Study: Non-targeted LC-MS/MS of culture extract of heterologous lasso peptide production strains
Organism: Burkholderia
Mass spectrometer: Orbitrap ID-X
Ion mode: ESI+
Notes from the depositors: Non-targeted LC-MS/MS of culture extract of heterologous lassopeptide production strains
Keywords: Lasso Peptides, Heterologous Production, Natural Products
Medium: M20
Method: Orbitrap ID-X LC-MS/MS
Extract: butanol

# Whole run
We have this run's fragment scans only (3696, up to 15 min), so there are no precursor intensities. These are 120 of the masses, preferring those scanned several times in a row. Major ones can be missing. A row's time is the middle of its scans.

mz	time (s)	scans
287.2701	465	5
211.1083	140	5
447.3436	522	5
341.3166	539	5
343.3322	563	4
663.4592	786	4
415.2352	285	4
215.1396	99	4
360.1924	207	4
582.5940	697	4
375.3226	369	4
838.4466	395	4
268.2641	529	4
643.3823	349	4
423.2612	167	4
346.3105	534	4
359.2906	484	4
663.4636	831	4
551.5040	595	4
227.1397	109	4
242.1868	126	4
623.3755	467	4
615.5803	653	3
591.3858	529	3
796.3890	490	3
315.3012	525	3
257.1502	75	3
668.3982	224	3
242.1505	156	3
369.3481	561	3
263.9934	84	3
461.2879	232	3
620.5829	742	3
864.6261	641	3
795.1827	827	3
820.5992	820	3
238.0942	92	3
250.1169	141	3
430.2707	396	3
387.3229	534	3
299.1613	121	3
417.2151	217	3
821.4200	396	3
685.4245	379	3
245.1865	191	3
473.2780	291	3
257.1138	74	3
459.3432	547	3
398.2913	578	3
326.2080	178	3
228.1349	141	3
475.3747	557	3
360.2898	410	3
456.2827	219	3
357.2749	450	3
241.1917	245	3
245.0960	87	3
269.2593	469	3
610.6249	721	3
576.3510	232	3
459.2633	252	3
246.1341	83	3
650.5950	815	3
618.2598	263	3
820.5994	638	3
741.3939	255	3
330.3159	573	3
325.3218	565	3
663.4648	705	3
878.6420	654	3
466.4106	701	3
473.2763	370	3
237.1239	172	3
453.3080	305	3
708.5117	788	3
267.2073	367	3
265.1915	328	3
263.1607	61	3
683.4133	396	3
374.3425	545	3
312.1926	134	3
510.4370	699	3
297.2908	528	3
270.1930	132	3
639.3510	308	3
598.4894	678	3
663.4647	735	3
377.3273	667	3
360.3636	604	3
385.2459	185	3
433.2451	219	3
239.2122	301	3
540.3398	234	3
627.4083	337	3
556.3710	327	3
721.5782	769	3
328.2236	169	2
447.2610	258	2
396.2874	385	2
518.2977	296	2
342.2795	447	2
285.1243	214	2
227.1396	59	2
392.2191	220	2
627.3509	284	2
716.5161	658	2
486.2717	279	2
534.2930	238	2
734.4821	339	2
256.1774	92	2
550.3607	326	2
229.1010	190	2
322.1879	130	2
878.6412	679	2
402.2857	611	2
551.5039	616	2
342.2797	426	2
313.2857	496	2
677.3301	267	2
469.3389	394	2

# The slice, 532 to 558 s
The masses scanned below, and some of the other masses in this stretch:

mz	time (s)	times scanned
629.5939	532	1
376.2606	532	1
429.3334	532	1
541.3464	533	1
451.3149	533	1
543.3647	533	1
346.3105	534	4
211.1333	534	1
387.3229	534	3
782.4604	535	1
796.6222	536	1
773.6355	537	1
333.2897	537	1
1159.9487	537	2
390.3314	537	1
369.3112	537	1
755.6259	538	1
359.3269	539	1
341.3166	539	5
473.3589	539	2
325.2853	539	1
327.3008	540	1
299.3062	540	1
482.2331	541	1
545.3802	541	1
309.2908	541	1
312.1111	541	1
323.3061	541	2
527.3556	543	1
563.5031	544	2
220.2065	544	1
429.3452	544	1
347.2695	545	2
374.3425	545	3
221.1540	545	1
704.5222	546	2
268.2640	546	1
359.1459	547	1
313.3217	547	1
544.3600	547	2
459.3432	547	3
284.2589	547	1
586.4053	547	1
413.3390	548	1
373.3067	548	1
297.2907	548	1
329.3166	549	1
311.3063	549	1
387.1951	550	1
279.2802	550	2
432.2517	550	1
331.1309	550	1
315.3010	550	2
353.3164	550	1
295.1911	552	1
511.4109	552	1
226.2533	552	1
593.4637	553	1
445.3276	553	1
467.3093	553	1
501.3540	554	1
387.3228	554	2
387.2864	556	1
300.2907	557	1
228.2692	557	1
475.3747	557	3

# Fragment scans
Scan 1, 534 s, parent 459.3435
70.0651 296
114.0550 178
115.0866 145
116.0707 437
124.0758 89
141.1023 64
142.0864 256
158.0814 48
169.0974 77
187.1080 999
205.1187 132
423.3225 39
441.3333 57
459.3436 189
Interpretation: Ion formula C24H47N2O6+; adduct and structure open. Confidence 1.00. Likely class: Carboxylic acids and derivatives.
Annotated peaks:
- 70.0651: C4H8N+
- 114.0550: C5H8NO2+
- 115.0866: C5H11N2O+
- 116.0707: C5H10NO2+
- 124.0758: C7H10NO+
- 141.1023: C7H13N2O+
- 142.0864: C7H12NO2+
- 158.0814: C7H12NO3+
- 169.0974: C8H13N2O2+
- 187.1080: C8H15N2O3+
- 205.1187: C8H17N2O4+
- 441.3333: C24H45N2O5+ (loss of H2O)
- 459.3436: C24H47N2O6+ (precursor)

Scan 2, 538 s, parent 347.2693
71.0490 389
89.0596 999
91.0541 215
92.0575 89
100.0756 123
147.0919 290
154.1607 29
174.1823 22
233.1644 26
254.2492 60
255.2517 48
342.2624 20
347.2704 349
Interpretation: Best ion formula, uncertain: C19H36N2NaO2+. This ion alone may not settle the call. Confidence 0.78.
Annotated peaks:
- 71.0490: C4H7O+
- 91.0541: C7H7+
- 100.0756: C5H10NO+
- 147.0919: C9H11N2+
- 347.2704: C19H36N2NaO2+ (precursor)

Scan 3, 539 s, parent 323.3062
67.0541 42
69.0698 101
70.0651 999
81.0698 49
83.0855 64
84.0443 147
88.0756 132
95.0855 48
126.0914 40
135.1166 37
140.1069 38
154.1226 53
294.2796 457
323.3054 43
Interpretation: Best ion formula, uncertain: C20H39N2O+. This ion alone may not settle the call. Confidence 0.66.
Annotated peaks:
- 67.0541: C5H7+
- 69.0698: C5H9+
- 70.0651: C4H8N+
- 81.0698: C6H9+
- 83.0855: C6H11+
- 84.0443: C4H6NO+
- 88.0756: C4H10NO+
- 95.0855: C7H11+
- 126.0914: C7H12NO+
- 154.1226: C9H16NO+
- 294.2796: C19H36NO+ (loss of CH3N)
- 323.3054: C20H39N2O+ (precursor)

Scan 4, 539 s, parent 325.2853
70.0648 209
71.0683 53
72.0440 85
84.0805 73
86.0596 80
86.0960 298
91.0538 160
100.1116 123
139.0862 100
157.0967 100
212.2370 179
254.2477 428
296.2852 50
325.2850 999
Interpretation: Ion formula C19H37N2O2+; adduct and structure open. Confidence 0.97.
Annotated peaks:
- 70.0648: C4H8N+
- 72.0440: C3H6NO+
- 84.0805: C5H10N+
- 86.0596: C4H8NO+
- 86.0960: C5H12N+
- 91.0538: C7H7+
- 100.1116: C6H14N+
- 139.0862: C7H11N2O+
- 157.0967: C7H13N2O2+
- 212.2370: C14H30N+
- 254.2477: C16H32NO+ (loss of C3H5NO)
- 325.2850: C19H37N2O2+ (precursor)

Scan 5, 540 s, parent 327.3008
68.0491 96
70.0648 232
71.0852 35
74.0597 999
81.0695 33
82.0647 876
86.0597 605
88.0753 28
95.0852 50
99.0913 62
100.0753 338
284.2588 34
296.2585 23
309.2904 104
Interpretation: Ion C19H39N2O2+, likely [M+H]+ of C19H38N2O2; structure open. Confidence 0.86.
Annotated peaks:
- 68.0491: C4H6N+
- 70.0648: C4H8N+
- 74.0597: C3H8NO+
- 82.0647: C5H8N+
- 86.0597: C4H8NO+
- 95.0852: C7H11+
- 99.0913: C5H11N2+
- 100.0753: C5H10NO+
- 309.2904: C19H37N2O+ (loss of H2O)

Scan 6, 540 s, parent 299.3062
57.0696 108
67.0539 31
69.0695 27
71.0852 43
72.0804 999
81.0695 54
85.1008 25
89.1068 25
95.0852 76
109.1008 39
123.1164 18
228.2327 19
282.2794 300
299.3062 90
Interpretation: Ion C18H39N2O+, likely [M+H]+ of C18H38N2O; structure open. Confidence 0.98. Likely class: Fatty Acyls.
Annotated peaks:
- 57.0696: C4H9+
- 71.0852: C5H11+
- 72.0804: C4H10N+
- 81.0695: C6H9+
- 95.0852: C7H11+
- 282.2794: C18H36NO+ (loss of NH3)
- 299.3062: C18H39N2O+ (precursor)

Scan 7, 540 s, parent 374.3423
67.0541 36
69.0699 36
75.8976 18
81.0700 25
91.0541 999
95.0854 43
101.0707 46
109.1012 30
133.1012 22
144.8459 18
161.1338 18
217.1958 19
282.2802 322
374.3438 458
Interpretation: Ion C25H44NO+, likely [M]+ of C25H44NO; structure open. Confidence 0.90. Likely class: Benzene and substituted derivatives.
Ranked candidates for C25H44NO [M]+:
- benzyl-hexadecanoyl-dimethylazanium, CCCCCCCCCCCCCCCC(=O)[N+](C)(C)Cc1ccccc1: 0.26
- CCCCCCCCCCC(=O)CCCCC[N+](C)(C)Cc1ccccc1 (in silico): 0.06
- other: 0.68
Annotated peaks:
- 91.0541: C7H7+
- 95.0854: C7H11+
- 282.2802: C18H36NO+ (loss of C7H8)
- 374.3438: C25H44NO+ (precursor)

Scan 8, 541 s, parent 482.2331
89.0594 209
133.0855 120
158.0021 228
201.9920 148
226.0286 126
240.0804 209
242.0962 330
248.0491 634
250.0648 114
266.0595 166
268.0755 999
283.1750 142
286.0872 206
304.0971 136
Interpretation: Candidate ion formulas, none certain: C23H36N3O6S+ 0.32. Low-mass fragments fit 89.0594 C4H9O2+.

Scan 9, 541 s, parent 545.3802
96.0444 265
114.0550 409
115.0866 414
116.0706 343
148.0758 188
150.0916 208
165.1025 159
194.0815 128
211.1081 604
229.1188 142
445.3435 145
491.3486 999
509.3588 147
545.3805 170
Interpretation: Ion C28H53N2O8+, likely [M+H]+ of C28H52N2O8; structure open. Confidence 0.85.
Annotated peaks:
- 96.0444: C5H6NO+
- 114.0550: C5H8NO2+
- 115.0866: C5H11N2O+
- 116.0706: C5H10NO2+
- 148.0758: C9H10NO+
- 150.0916: C9H12NO+
- 165.1025: C9H13N2O+
- 194.0815: C10H12NO3+
- 211.1081: C10H15N2O3+
- 229.1188: C10H17N2O4+
- 445.3435: C27H45N2O3+
- 491.3486: C28H47N2O5+ (loss of 3 H2O)
- 509.3588: C28H49N2O6+ (loss of 2 H2O)
- 545.3805: C28H53N2O8+ (precursor)

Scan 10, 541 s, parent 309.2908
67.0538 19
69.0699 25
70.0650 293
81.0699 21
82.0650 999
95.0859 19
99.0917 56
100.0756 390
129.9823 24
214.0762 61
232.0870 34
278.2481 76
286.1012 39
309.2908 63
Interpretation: Appears at about the same time as scan 5, and together they fit one molecule, C19H38N2O2, as [M+H]+ there and [M+H-H2O]+ here. The ion is then C19H37N2O+.
Annotated peaks:
- 70.0650: C4H8N+
- 82.0650: C5H8N+
- 99.0917: C5H11N2+
- 100.0756: C5H10NO+
- 278.2481: C18H32NO+ (loss of CH5N)
- 309.2908: C19H37N2O+ (precursor)

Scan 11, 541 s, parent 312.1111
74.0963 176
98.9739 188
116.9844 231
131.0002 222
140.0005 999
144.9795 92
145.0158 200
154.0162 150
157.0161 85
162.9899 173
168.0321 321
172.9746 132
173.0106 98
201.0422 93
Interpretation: Candidate ion formulas, none certain: C14H19ClN3O3+ 0.18; C11H22NO7S+ 0.10. Low-mass fragments fit 74.0963 C4H12N+.

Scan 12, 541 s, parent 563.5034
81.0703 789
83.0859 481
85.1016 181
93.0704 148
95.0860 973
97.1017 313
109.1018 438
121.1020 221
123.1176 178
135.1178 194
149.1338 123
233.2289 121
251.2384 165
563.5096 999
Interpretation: Candidate ion formulas, none certain: C36H67O4+ 0.74. If C36H67O4+: fragments: 135.1178 C10H15+, 123.1176 C9H15+, 121.1020 C9H13+, 109.1018 C8H13+, 97.1017 C7H13+, 95.0860 C7H11+, 93.0704 C7H9+, 85.1016 C6H13+, 83.0859 C6H11+, 81.0703 C6H9+.

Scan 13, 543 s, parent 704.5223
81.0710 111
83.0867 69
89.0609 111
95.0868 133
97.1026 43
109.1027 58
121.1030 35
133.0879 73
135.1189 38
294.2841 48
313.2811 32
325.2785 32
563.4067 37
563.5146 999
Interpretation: Ion formula C38H75NO8P+; adduct and structure open. Confidence 0.91. Likely class: Glycerophospholipids.
Annotated peaks:
- 563.5146: C33H72O4P+

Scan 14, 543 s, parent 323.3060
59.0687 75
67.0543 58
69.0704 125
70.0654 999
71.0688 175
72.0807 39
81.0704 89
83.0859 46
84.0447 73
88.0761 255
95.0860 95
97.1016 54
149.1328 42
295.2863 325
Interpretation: Best ion formula, uncertain: C20H39N2O+. This ion alone may not settle the call. Confidence 0.75.
Annotated peaks:
- 67.0543: C5H7+
- 69.0704: C5H9+
- 70.0654: C4H8N+
- 81.0704: C6H9+
- 83.0859: C6H11+
- 84.0447: C4H6NO+
- 88.0761: C4H10NO+
- 95.0860: C7H11+
- 97.1016: C7H13+
- 149.1328: C11H17+

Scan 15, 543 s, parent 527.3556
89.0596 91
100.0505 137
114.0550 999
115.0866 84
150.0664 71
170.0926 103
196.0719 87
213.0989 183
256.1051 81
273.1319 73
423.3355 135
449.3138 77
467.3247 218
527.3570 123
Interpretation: Candidate ion formulas, none certain: C25H47N6O6+ 0.33. Low-mass fragments fit 115.0866 C5H11N2O+, 114.0550 C5H8NO2+, 100.0505 C3H6N3O+, 89.0596 C4H9O2+.

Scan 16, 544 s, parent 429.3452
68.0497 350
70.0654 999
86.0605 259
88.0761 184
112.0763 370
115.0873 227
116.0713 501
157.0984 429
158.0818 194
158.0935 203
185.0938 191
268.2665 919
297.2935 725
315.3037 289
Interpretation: Low-mass fragments fit 158.0818 C7H12NO3+, 116.0713 C5H10NO2+, 115.0873 C5H11N2O+, 112.0763 C6H10NO+, 88.0761 C4H10NO+, 86.0605 C4H8NO+, 70.0654 C4H8N+, 68.0497 C4H6N+.

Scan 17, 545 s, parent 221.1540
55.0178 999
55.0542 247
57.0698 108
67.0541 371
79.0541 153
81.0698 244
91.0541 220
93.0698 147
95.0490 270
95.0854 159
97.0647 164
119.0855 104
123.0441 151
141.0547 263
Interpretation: Ion formula C14H21O2+; adduct and structure open. Confidence 1.00.
Annotated peaks:
- 55.0178: C3H3O+
- 55.0542: C4H7+
- 57.0698: C4H9+
- 67.0541: C5H7+
- 79.0541: C6H7+
- 81.0698: C6H9+
- 91.0541: C7H7+
- 93.0698: C7H9+
- 95.0490: C6H7O+
- 95.0854: C7H11+
- 97.0647: C6H9O+
- 119.0855: C9H11+
- 123.0441: C7H7O2+ (loss of C7H14)

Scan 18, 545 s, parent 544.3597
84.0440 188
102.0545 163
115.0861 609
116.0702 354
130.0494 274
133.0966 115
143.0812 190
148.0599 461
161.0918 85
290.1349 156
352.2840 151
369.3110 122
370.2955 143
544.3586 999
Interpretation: Ion C27H50N3O8+, likely [M+H]+ of C27H49N3O8; structure open. Confidence 0.99.
Annotated peaks:
- 84.0440: C4H6NO+
- 102.0545: C4H8NO2+
- 115.0861: C5H11N2O+
- 116.0702: C5H10NO2+
- 130.0494: C5H8NO3+
- 133.0966: C5H13N2O2+
- 143.0812: C6H11N2O2+
- 148.0599: C5H10NO4+
- 161.0918: C6H13N2O3+
- 290.1349: C11H20N3O6+
- 352.2840: C21H38NO3+
- 369.3110: C21H41N2O3+
- 370.2955: C21H40NO4+
- 544.3586: C27H50N3O8+ (precursor)

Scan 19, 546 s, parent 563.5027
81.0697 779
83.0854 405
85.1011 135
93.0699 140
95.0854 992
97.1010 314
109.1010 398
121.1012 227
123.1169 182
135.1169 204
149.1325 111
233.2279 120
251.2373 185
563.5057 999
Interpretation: Ion C36H67O4+, likely [M+H-H2O]+ of C36H68O5; structure open. Confidence 0.93. Likely class: Glycerolipids.
Annotated peaks:
- 81.0697: C6H9+
- 83.0854: C6H11+
- 85.1011: C6H13+
- 93.0699: C7H9+
- 95.0854: C7H11+
- 97.1010: C7H13+
- 109.1010: C8H13+
- 121.1012: C9H13+
- 123.1169: C9H15+
- 135.1169: C10H15+
- 149.1325: C11H17+
- 251.2373: C17H31O+
- 563.5057: C36H67O4+ (precursor)

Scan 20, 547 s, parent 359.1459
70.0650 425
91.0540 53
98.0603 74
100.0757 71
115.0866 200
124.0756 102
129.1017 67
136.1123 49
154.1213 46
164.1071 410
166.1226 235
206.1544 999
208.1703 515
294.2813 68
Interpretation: Candidate ion formulas, none certain: C15H23N2O8+ 0.54. If C15H23N2O8+: fragment formulas: 208.1703 C13H22NO+, 206.1544 C13H20NO+, 166.1226 C10H16NO+, 164.1071 C10H14NO+, 136.1123 C9H14N+, 129.1017 C6H13N2O+, 124.0756 C7H10NO+, 115.0866 C5H11N2O+, 100.0757 C5H10NO+, 98.0603 C5H8NO+, 91.0540 C7H7+, 70.0650 C4H8N+.

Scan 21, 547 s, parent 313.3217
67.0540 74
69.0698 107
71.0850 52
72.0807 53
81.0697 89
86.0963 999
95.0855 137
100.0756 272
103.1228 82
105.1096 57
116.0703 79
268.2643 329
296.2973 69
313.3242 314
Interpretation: Ion C19H41N2O+, likely [M+H]+ of C19H40N2O; structure open. Confidence 0.82. Likely class: Fatty Acyls.
Annotated peaks:
- 67.0540: C5H7+
- 69.0698: C5H9+
- 71.0850: C5H11+
- 72.0807: C4H10N+
- 81.0697: C6H9+
- 86.0963: C5H12N+
- 95.0855: C7H11+
- 100.0756: C5H10NO+
- 103.1228: C5H15N2+
- 268.2643: C17H34NO+ (loss of C2H7N)
- 313.3242: C19H41N2O+ (precursor)

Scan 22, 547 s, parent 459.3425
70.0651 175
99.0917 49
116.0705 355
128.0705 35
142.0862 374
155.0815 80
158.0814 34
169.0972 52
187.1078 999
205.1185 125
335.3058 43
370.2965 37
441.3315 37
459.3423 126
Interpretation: Ion C24H47N2O6+, likely [M+H]+ of C24H46N2O6; structure open. Confidence 0.99. Likely class: Carboxylic acids and derivatives.
Annotated peaks:
- 70.0651: C4H8N+
- 99.0917: C5H11N2+
- 116.0705: C5H10NO2+
- 142.0862: C7H12NO2+
- 155.0815: C7H11N2O2+
- 169.0972: C8H13N2O2+
- 187.1078: C8H15N2O3+
- 205.1185: C8H17N2O4+
- 335.3058: C21H39N2O+
- 459.3423: C24H47N2O6+ (precursor)

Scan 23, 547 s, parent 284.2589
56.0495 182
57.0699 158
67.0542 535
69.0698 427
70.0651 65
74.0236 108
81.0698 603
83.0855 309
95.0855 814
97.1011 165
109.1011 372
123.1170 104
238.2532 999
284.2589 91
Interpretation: Ion C17H34NO2+, likely [M+H]+ of C17H33NO2; structure open. Confidence 0.91.
Ranked candidates for C17H33NO2 [M+H]+:
- CCCCCCCCCCCC1CCCC(C(=O)O)N1 (in silico): 0.09
- CCCCCCC=CCCCCCCCC(N)C(=O)O (in silico): 0.08
- 5-dodecylpyrrolidine-2-carboxylic acid, CCCCCCCCCCCCC1CCC(C(=O)O)N1: 0.08
- other: 0.75
Annotated peaks:
- 56.0495: C3H6N+
- 57.0699: C4H9+
- 67.0542: C5H7+
- 69.0698: C5H9+
- 70.0651: C4H8N+
- 74.0236: C2H4NO2+
- 81.0698: C6H9+
- 83.0855: C6H11+
- 95.0855: C7H11+
- 97.1011: C7H13+
- 109.1011: C8H13+
- 123.1170: C9H15+
- 238.2532: C16H32N+ (loss of CH2O2)
- 284.2589: C17H34NO2+ (precursor)

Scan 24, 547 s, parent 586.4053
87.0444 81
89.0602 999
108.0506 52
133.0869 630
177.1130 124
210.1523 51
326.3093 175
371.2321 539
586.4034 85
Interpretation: Low-mass fragments fit 89.0602 C4H9O2+, 87.0444 C4H7O2+.

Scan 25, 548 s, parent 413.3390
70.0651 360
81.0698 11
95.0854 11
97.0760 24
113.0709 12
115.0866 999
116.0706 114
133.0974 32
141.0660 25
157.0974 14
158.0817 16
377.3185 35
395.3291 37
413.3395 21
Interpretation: Ion formula C23H45N2O4+; adduct and structure open. Confidence 1.00.
Annotated peaks:
- 70.0651: C4H8N+
- 115.0866: C5H11N2O+
- 116.0706: C5H10NO2+
- 413.3395: C23H45N2O4+ (precursor)

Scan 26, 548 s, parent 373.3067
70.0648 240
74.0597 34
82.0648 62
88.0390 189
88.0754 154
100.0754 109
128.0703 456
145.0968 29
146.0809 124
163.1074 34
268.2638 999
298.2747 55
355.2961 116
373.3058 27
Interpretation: Ion C20H41N2O4+, likely [M+H]+ of C20H40N2O4; structure open. Confidence 0.99.
Annotated peaks:
- 70.0648: C4H8N+
- 82.0648: C5H8N+
- 88.0390: C3H6NO2+
- 88.0754: C4H10NO+
- 100.0754: C5H10NO+
- 128.0703: C6H10NO2+
- 146.0809: C6H12NO3+
- 268.2638: C17H34NO+
- 298.2747: C18H36NO2+ (loss of C2H5NO2)
- 355.2961: C20H39N2O3+ (loss of H2O)
- 373.3058: C20H41N2O4+ (precursor)

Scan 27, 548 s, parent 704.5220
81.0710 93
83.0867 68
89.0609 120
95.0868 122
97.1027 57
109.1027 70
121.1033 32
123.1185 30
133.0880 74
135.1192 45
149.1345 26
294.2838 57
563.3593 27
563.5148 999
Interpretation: Ion formula C38H75NO8P+; adduct and structure open. Confidence 0.91. Likely class: Glycerophospholipids.
Annotated peaks:
- 563.5148: C33H72O4P+

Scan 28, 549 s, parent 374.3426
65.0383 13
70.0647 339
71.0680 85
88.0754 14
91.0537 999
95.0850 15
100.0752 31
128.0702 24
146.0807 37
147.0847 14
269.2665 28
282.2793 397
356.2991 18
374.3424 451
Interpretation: Ion formula C25H44NO+; adduct and structure open. Confidence 1.00.
Ranked candidates:
- CC(=O)CCCCCCCCCCCCCC[N+](C)(C)Cc1ccccc1 as [M]+ (in silico): 0.11
- benzyl-hexadecanoyl-dimethylazanium, CCCCCCCCCCCCCCCC(=O)[N+](C)(C)Cc1ccccc1 as [M]+: 0.08
- n-benzyloctadecanamide, CCCCCCCCCCCCCCCCCC(=O)NCc1ccccc1 as [M+H]+: 0.03
- other: 0.78
Annotated peaks:
- 70.0647: C4H8N+
- 91.0537: C7H7+
- 282.2793: C18H36NO+ (loss of C7H8)
- 374.3424: C25H44NO+ (precursor)

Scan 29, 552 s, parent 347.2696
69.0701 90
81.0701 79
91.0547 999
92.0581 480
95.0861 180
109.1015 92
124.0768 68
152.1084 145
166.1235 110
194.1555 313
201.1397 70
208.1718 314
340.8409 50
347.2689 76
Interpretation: Low-mass fragments fit 109.1015 C8H13+, 95.0861 C7H11+, 91.0547 C7H7+, 81.0701 C6H9+, 69.0701 C5H9+.

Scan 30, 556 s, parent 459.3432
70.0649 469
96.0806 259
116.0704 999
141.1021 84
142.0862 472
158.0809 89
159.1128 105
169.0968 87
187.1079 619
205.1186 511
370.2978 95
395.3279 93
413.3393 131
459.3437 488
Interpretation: Ion C24H47N2O6+, likely [M+H]+ of C24H46N2O6; structure open. Confidence 0.98. Likely class: Carboxylic acids and derivatives.
Annotated peaks:
- 70.0649: C4H8N+
- 96.0806: C6H10N+
- 116.0704: C5H10NO2+
- 141.1021: C7H13N2O+
- 142.0862: C7H12NO2+
- 158.0809: C7H12NO3+
- 159.1128: C7H15N2O2+
- 169.0968: C8H13N2O2+
- 187.1079: C8H15N2O3+
- 205.1186: C8H17N2O4+
- 395.3279: C23H43N2O3+ (loss of CH2O2 + H2O)
- 413.3393: C23H45N2O4+ (loss of CH2O2)
- 459.3437: C24H47N2O6+ (precursor)

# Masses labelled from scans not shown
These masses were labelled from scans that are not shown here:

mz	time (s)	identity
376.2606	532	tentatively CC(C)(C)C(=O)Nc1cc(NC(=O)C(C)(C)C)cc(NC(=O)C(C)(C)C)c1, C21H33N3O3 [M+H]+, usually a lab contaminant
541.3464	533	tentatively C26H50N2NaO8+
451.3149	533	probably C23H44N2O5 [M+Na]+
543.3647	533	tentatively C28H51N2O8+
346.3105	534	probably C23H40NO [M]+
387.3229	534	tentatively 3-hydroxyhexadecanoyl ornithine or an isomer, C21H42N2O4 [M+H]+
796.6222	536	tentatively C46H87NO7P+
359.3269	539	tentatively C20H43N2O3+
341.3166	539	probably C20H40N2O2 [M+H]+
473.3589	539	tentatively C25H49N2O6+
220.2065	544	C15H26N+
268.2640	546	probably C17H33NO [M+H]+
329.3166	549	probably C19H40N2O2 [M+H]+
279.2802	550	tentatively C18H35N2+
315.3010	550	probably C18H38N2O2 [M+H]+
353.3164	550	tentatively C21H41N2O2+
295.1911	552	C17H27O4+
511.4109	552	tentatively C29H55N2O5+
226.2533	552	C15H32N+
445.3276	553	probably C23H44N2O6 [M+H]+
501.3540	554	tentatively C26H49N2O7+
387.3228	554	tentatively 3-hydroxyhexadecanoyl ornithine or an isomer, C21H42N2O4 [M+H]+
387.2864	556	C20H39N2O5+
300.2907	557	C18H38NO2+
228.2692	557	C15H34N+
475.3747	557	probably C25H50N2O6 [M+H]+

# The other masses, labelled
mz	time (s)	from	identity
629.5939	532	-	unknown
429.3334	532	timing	probably [M+H]+ of the molecule that gives 451.3149 (C23H44N2O5)
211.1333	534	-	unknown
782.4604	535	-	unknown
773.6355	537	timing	probably [2M+H]+ of the molecule that gives 387.3229 (tentatively 3-hydroxyhexadecanoyl ornithine or an isomer)
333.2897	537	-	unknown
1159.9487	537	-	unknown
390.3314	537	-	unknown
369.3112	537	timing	probably [M+H-H2O]+ of the molecule that gives 387.3229 (tentatively 3-hydroxyhexadecanoyl ornithine or an isomer)
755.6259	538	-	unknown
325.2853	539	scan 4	C19H37N2O2+
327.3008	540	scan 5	probably C19H38N2O2 [M+H]+
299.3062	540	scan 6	probably C18H38N2O [M+H]+
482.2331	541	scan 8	unknown
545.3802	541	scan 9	probably C28H52N2O8 [M+H]+
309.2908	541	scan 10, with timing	probably [M+H-H2O]+ of the molecule that gives 327.3008 (C19H38N2O2)
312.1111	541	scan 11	unknown
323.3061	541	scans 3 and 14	tentatively C20H39N2O+
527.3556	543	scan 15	unknown
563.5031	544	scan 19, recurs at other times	probably C36H68O5 [M+H-H2O]+ (perhaps background, or a peak's tail)
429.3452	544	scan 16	unknown
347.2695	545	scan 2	tentatively C19H36N2NaO2+
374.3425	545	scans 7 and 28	probably C25H44NO [M]+
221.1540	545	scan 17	C14H21O2+
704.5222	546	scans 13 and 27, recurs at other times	C38H75NO8P+ (perhaps background, or a peak's tail)
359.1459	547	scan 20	unknown
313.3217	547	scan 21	probably C19H40N2O [M+H]+
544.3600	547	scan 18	probably C27H49N3O8 [M+H]+
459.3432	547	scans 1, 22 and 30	probably C24H46N2O6 [M+H]+
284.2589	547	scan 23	probably C17H33NO2 [M+H]+
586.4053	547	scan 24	unknown
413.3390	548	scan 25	C23H45N2O4+
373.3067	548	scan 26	probably C20H40N2O4 [M+H]+
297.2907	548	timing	probably [M+H-H2O]+ of the molecule that gives 315.3010 (C18H38N2O2)
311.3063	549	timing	probably [M+H-H2O]+ of the molecule that gives 329.3166 (C19H40N2O2)
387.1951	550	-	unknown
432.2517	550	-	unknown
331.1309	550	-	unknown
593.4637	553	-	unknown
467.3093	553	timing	probably [M+Na]+ of the molecule that gives 445.3276 (C23H44N2O6)

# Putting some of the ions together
- At 533 s, 2 masses probably come from one molecule, C23H44N2O5: 451.3149 [M+Na]+ and 429.3334 [M+H]+.
- At 534 s, 3 masses probably come from one molecule, tentatively 3-hydroxyhexadecanoyl ornithine or an isomer (C21H42N2O4): 387.3229 [M+H]+, 369.3112 [M+H-H2O]+ and 773.6355 [2M+H]+.
- At 540 s, 2 masses probably come from one molecule, C19H38N2O2: 327.3008 [M+H]+ and 309.2908 [M+H-H2O]+.
- At 549 s, 2 masses probably come from one molecule, C19H40N2O2: 329.3166 [M+H]+ and 311.3063 [M+H-H2O]+.
- At 550 s, 2 masses probably come from one molecule, C18H38N2O2: 315.3010 [M+H]+ and 297.2907 [M+H-H2O]+.
- At 553 s, 2 masses probably come from one molecule, C23H44N2O6: 445.3276 [M+H]+ and 467.3093 [M+Na]+.